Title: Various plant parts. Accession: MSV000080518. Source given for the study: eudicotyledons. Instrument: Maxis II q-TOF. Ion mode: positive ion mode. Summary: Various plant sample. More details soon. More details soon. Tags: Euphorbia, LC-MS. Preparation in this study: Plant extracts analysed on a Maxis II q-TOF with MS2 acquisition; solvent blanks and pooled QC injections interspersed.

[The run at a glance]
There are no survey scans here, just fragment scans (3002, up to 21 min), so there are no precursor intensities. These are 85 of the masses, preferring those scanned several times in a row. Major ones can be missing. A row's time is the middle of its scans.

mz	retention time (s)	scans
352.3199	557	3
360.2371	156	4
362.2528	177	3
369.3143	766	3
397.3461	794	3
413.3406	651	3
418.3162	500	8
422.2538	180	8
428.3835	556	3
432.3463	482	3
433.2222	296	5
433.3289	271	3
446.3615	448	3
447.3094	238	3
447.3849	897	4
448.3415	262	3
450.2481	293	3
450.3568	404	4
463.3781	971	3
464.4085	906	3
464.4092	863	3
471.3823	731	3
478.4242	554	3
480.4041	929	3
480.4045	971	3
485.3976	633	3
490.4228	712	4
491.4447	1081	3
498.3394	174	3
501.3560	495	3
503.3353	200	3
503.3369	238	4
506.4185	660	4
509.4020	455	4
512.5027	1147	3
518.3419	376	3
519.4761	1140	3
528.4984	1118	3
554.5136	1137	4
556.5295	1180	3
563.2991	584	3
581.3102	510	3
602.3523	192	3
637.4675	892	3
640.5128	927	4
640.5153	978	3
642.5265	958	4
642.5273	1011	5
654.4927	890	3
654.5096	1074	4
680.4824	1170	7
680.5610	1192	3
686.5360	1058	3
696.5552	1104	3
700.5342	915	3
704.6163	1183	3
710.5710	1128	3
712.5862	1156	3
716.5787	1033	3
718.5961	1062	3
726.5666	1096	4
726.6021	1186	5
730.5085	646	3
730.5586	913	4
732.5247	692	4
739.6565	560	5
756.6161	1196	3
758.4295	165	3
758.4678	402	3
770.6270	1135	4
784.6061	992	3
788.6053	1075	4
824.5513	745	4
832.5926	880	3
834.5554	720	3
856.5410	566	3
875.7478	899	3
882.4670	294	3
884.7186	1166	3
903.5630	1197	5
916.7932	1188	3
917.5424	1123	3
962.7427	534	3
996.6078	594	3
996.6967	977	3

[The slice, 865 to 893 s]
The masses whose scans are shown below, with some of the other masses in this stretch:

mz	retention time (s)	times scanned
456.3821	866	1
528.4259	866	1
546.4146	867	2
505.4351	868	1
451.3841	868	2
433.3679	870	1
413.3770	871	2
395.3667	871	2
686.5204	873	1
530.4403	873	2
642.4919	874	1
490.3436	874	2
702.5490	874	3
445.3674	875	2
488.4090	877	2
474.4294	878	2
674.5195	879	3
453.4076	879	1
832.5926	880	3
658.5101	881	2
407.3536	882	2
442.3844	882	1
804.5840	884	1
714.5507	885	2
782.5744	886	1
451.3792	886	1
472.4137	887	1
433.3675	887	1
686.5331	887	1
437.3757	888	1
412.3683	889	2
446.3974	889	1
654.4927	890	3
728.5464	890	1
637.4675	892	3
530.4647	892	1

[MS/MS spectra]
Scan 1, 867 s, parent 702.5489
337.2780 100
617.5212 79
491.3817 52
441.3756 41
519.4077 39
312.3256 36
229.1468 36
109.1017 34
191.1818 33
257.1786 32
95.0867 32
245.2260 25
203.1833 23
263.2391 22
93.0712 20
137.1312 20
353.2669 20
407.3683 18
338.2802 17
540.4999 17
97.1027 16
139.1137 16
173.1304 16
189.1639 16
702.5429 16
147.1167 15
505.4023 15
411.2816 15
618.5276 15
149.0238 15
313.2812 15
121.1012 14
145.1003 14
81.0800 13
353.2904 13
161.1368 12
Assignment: Losses from the precursor: C6H10O5 to 540.4999. Fragments with one fitting formula: 109.1017 C8H13+, 97.1027 C7H13+, 95.0867 C7H11+, 93.0712 C7H9+. Ranked ion formulas (unconfirmed): C46H72NO4+ 0.14. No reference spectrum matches.

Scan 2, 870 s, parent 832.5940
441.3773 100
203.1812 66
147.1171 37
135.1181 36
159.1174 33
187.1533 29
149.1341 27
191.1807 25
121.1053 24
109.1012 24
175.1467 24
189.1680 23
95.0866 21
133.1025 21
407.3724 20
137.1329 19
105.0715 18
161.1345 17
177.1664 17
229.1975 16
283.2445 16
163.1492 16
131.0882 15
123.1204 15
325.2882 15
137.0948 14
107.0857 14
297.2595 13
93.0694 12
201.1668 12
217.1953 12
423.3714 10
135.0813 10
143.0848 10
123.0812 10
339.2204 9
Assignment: Fragments with one fitting formula: 137.1329 C10H17+, 95.0866 C7H11+. No confident formula. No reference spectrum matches.

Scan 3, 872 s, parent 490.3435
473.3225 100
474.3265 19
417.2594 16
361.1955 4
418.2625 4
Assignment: Ranked ion formulas (unconfirmed): C36H44N+ 0.13. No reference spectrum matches.

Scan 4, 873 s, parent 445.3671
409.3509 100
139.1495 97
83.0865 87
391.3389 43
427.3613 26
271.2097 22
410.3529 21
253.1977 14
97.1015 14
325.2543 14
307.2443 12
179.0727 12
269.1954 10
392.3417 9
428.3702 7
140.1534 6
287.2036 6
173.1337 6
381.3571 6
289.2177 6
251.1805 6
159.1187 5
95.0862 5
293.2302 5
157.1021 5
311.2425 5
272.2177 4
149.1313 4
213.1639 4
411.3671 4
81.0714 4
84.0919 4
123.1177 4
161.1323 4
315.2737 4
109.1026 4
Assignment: C29H49O3+; most likely C29H48O3 as [M+H]+. No structure assigned. (p = 0.89).
Assigned peaks:
427.3613 C29H47O2+ loss of H2O
391.3389 C29H43+ loss of 3 H2O
289.2177 C19H29O2+ loss of C10H20O
213.1639 C16H21+
173.1337 C13H17+
157.1021 C12H13+
139.1495 C10H19+
97.1015 C7H13+
95.0862 C7H11+
83.0865 C6H11+
81.0714 C6H9+

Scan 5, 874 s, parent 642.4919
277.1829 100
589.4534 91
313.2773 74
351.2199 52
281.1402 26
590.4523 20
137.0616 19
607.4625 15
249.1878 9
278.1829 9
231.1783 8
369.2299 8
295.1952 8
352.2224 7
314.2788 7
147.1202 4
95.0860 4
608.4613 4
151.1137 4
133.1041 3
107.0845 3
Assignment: The ion is C36H68NO8+. (p = 0.91).
Assigned peaks:
607.4625 C36H63O7+ loss of H2O + NH3
369.2299 C20H33O6+
95.0860 C7H11+

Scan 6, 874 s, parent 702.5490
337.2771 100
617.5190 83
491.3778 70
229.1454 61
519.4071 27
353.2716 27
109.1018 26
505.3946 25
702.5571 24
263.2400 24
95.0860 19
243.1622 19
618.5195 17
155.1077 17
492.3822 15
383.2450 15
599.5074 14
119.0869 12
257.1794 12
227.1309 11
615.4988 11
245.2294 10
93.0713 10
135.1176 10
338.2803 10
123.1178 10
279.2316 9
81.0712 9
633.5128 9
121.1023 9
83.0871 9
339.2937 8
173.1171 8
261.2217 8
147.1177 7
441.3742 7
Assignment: Ion formula probably C39H76NO9+. (p = 0.67).
Assigned peaks:
702.5571 C39H76NO9+ (precursor)
279.2316 C18H31O2+
261.2217 C18H29O+
173.1171 C9H17O3+
155.1077 C9H15O2+
119.0869 C9H11+
109.1018 C8H13+
95.0860 C7H11+
93.0713 C7H9+
83.0871 C6H11+
81.0712 C6H9+

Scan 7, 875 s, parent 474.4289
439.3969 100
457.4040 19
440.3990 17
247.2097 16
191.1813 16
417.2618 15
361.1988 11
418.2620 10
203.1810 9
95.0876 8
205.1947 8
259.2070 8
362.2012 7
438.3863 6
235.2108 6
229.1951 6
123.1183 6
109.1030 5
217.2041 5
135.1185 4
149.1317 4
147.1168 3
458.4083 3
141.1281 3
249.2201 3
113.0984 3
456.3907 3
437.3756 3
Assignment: C31H56NO2+; most likely C31H52O2 as [M+NH4]+. No structure assigned. A better scan would help confirm this. (p = 0.87).
Assigned peaks:
457.4040 C31H53O2+ loss of NH3
439.3969 C31H51O+ loss of H2O + NH3
259.2070 C18H27O+
229.1951 C17H25+
205.1947 C15H25+
203.1810 C15H23+
191.1813 C14H23+

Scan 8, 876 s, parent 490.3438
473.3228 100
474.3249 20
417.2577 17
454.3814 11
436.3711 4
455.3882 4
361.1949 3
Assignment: Ranked ion formulas (unconfirmed): C36H44N+ 0.20. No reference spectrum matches.

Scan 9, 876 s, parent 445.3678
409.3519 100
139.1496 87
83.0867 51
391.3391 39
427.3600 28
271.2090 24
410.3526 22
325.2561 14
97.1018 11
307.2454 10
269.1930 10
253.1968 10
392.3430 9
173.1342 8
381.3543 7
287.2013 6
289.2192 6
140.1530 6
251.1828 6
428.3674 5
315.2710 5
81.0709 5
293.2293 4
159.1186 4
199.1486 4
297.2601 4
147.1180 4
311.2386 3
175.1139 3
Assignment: C29H49O3+; most likely C29H48O3 as [M+H]+. No structure assigned. (p = 0.90). Likely class: Steroids and steroid derivatives.
Assigned peaks:
427.3600 C29H47O2+ loss of H2O
391.3391 C29H43+ loss of 3 H2O
381.3543 C28H45+ loss of CH2O2 + H2O
315.2710 C22H35O+ loss of C7H14O2
287.2013 C19H27O2+ loss of C10H22O
139.1496 C10H19+
97.1018 C7H13+
83.0867 C6H11+
81.0709 C6H9+

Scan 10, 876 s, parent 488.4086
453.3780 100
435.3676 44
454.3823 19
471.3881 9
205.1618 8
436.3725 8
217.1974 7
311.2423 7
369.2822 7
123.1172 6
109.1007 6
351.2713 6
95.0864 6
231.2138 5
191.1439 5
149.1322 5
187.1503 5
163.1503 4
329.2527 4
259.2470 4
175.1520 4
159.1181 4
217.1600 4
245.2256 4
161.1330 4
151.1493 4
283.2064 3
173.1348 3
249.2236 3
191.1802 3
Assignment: Ion formula probably C31H54NO3+. A better scan would help confirm this.

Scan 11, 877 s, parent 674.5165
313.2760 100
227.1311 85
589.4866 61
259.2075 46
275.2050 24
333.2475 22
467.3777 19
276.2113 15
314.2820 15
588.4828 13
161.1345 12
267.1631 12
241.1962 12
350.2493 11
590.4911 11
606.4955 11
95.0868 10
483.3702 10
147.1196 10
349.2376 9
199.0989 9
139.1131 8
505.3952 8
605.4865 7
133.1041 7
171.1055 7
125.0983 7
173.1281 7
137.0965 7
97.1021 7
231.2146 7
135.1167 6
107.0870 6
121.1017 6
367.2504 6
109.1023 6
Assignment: Ion formula probably C37H72NO9+. This ion alone may not settle the call. (p = 0.60).
Assigned peaks:
606.4955 C33H68NO8+ loss of C4H4O
588.4828 C33H66NO7+ loss of C4H6O2
483.3702 C28H51O6+ loss of C9H21NO3
467.3777 C28H51O5+
349.2376 C21H33O4+
259.2075 C18H27O+
241.1962 C18H25+
139.1131 C9H15O+
137.0965 C9H13O+
109.1023 C8H13+
107.0870 C8H11+
97.1021 C7H13+
95.0868 C7H11+

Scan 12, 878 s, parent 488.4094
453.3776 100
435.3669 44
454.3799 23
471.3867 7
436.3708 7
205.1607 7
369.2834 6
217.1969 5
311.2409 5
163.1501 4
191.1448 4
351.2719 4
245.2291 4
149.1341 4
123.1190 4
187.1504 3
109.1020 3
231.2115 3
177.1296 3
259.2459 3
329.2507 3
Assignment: The ion is C31H54NO3+.

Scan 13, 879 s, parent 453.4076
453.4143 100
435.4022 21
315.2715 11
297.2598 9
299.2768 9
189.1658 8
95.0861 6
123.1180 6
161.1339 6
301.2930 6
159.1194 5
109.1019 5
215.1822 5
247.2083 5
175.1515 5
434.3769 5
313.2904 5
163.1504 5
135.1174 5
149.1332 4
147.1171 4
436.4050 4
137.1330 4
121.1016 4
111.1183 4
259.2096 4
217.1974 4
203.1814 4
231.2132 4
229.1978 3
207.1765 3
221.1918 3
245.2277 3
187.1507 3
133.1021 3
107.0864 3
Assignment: Fragments with one fitting formula: 137.1330 C10H17+, 111.1183 C8H15+, 109.1019 C8H13+, 107.0864 C8H11+, 95.0861 C7H11+. No confident formula. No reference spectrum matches.

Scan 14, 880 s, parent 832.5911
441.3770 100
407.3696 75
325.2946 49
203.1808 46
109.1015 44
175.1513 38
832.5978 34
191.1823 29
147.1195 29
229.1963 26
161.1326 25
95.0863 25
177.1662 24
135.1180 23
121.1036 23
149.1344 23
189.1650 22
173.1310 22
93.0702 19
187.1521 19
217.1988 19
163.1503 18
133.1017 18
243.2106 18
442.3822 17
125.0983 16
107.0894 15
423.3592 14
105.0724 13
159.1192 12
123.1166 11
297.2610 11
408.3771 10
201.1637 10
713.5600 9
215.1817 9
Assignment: Fragments with one fitting formula: 109.1015 C8H13+, 95.0863 C7H11+. No confident formula. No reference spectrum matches.

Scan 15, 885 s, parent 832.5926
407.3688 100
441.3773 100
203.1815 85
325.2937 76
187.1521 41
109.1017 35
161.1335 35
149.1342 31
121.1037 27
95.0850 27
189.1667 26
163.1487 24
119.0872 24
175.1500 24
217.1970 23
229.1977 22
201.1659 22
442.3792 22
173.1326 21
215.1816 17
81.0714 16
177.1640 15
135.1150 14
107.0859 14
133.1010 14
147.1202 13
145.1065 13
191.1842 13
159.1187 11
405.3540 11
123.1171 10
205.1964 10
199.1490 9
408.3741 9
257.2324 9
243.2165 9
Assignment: Fragments with one fitting formula: 109.1017 C8H13+, 107.0859 C8H11+, 81.0714 C6H9+. No confident formula. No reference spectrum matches.

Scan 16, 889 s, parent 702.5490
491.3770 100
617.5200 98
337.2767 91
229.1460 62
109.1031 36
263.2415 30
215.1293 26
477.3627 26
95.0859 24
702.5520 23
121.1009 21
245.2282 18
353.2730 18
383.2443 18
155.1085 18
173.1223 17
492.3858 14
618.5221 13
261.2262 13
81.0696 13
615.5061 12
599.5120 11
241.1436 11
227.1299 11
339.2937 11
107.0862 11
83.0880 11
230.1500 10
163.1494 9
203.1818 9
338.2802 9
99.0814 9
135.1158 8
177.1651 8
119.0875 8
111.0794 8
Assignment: Fragments with one fitting formula: 107.0862 C8H11+, 95.0859 C7H11+. No confident formula. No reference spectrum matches.

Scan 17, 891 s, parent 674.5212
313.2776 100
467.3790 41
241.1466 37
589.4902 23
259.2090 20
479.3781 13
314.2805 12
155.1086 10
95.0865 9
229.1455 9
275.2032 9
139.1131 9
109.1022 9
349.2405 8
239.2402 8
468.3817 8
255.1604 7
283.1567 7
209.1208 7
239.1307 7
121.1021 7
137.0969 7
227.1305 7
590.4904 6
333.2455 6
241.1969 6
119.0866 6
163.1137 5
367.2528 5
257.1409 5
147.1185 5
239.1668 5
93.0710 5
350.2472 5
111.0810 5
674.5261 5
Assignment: Fragments with one fitting formula: 139.1131 C9H15O+, 109.1022 C8H13+, 95.0865 C7H11+. No confident formula. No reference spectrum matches.

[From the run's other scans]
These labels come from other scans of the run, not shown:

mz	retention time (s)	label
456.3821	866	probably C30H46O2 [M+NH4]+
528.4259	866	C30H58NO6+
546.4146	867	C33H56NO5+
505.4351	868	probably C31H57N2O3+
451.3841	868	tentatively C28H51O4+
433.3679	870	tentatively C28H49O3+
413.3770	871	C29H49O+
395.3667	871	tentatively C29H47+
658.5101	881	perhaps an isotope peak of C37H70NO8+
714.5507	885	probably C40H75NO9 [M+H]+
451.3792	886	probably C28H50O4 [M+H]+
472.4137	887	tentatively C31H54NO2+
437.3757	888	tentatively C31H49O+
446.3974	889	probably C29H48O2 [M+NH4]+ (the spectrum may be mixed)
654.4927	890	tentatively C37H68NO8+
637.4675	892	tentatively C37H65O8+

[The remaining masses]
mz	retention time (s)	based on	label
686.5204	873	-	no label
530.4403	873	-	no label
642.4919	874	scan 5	C36H68NO8+
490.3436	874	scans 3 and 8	no label
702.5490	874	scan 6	tentatively C39H76NO9+
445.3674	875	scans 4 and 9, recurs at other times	probably C29H48O3 [M+H]+ (perhaps background, or a peak's tail)
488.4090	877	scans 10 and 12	tentatively C31H54NO3+
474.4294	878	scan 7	probably C31H52O2 [M+NH4]+
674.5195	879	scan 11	tentatively C37H72NO9+
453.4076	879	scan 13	no label
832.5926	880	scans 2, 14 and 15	no label
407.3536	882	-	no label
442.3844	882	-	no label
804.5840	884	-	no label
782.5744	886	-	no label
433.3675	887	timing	probably [M+H-H2O]+ of the molecule that gives 451.3792 (C28H50O4)
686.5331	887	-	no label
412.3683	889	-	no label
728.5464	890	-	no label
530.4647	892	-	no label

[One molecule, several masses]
- At 886 s, 2 masses probably come from one molecule, C28H50O4: 451.3792 [M+H]+ and 433.3675 [M+H-H2O]+.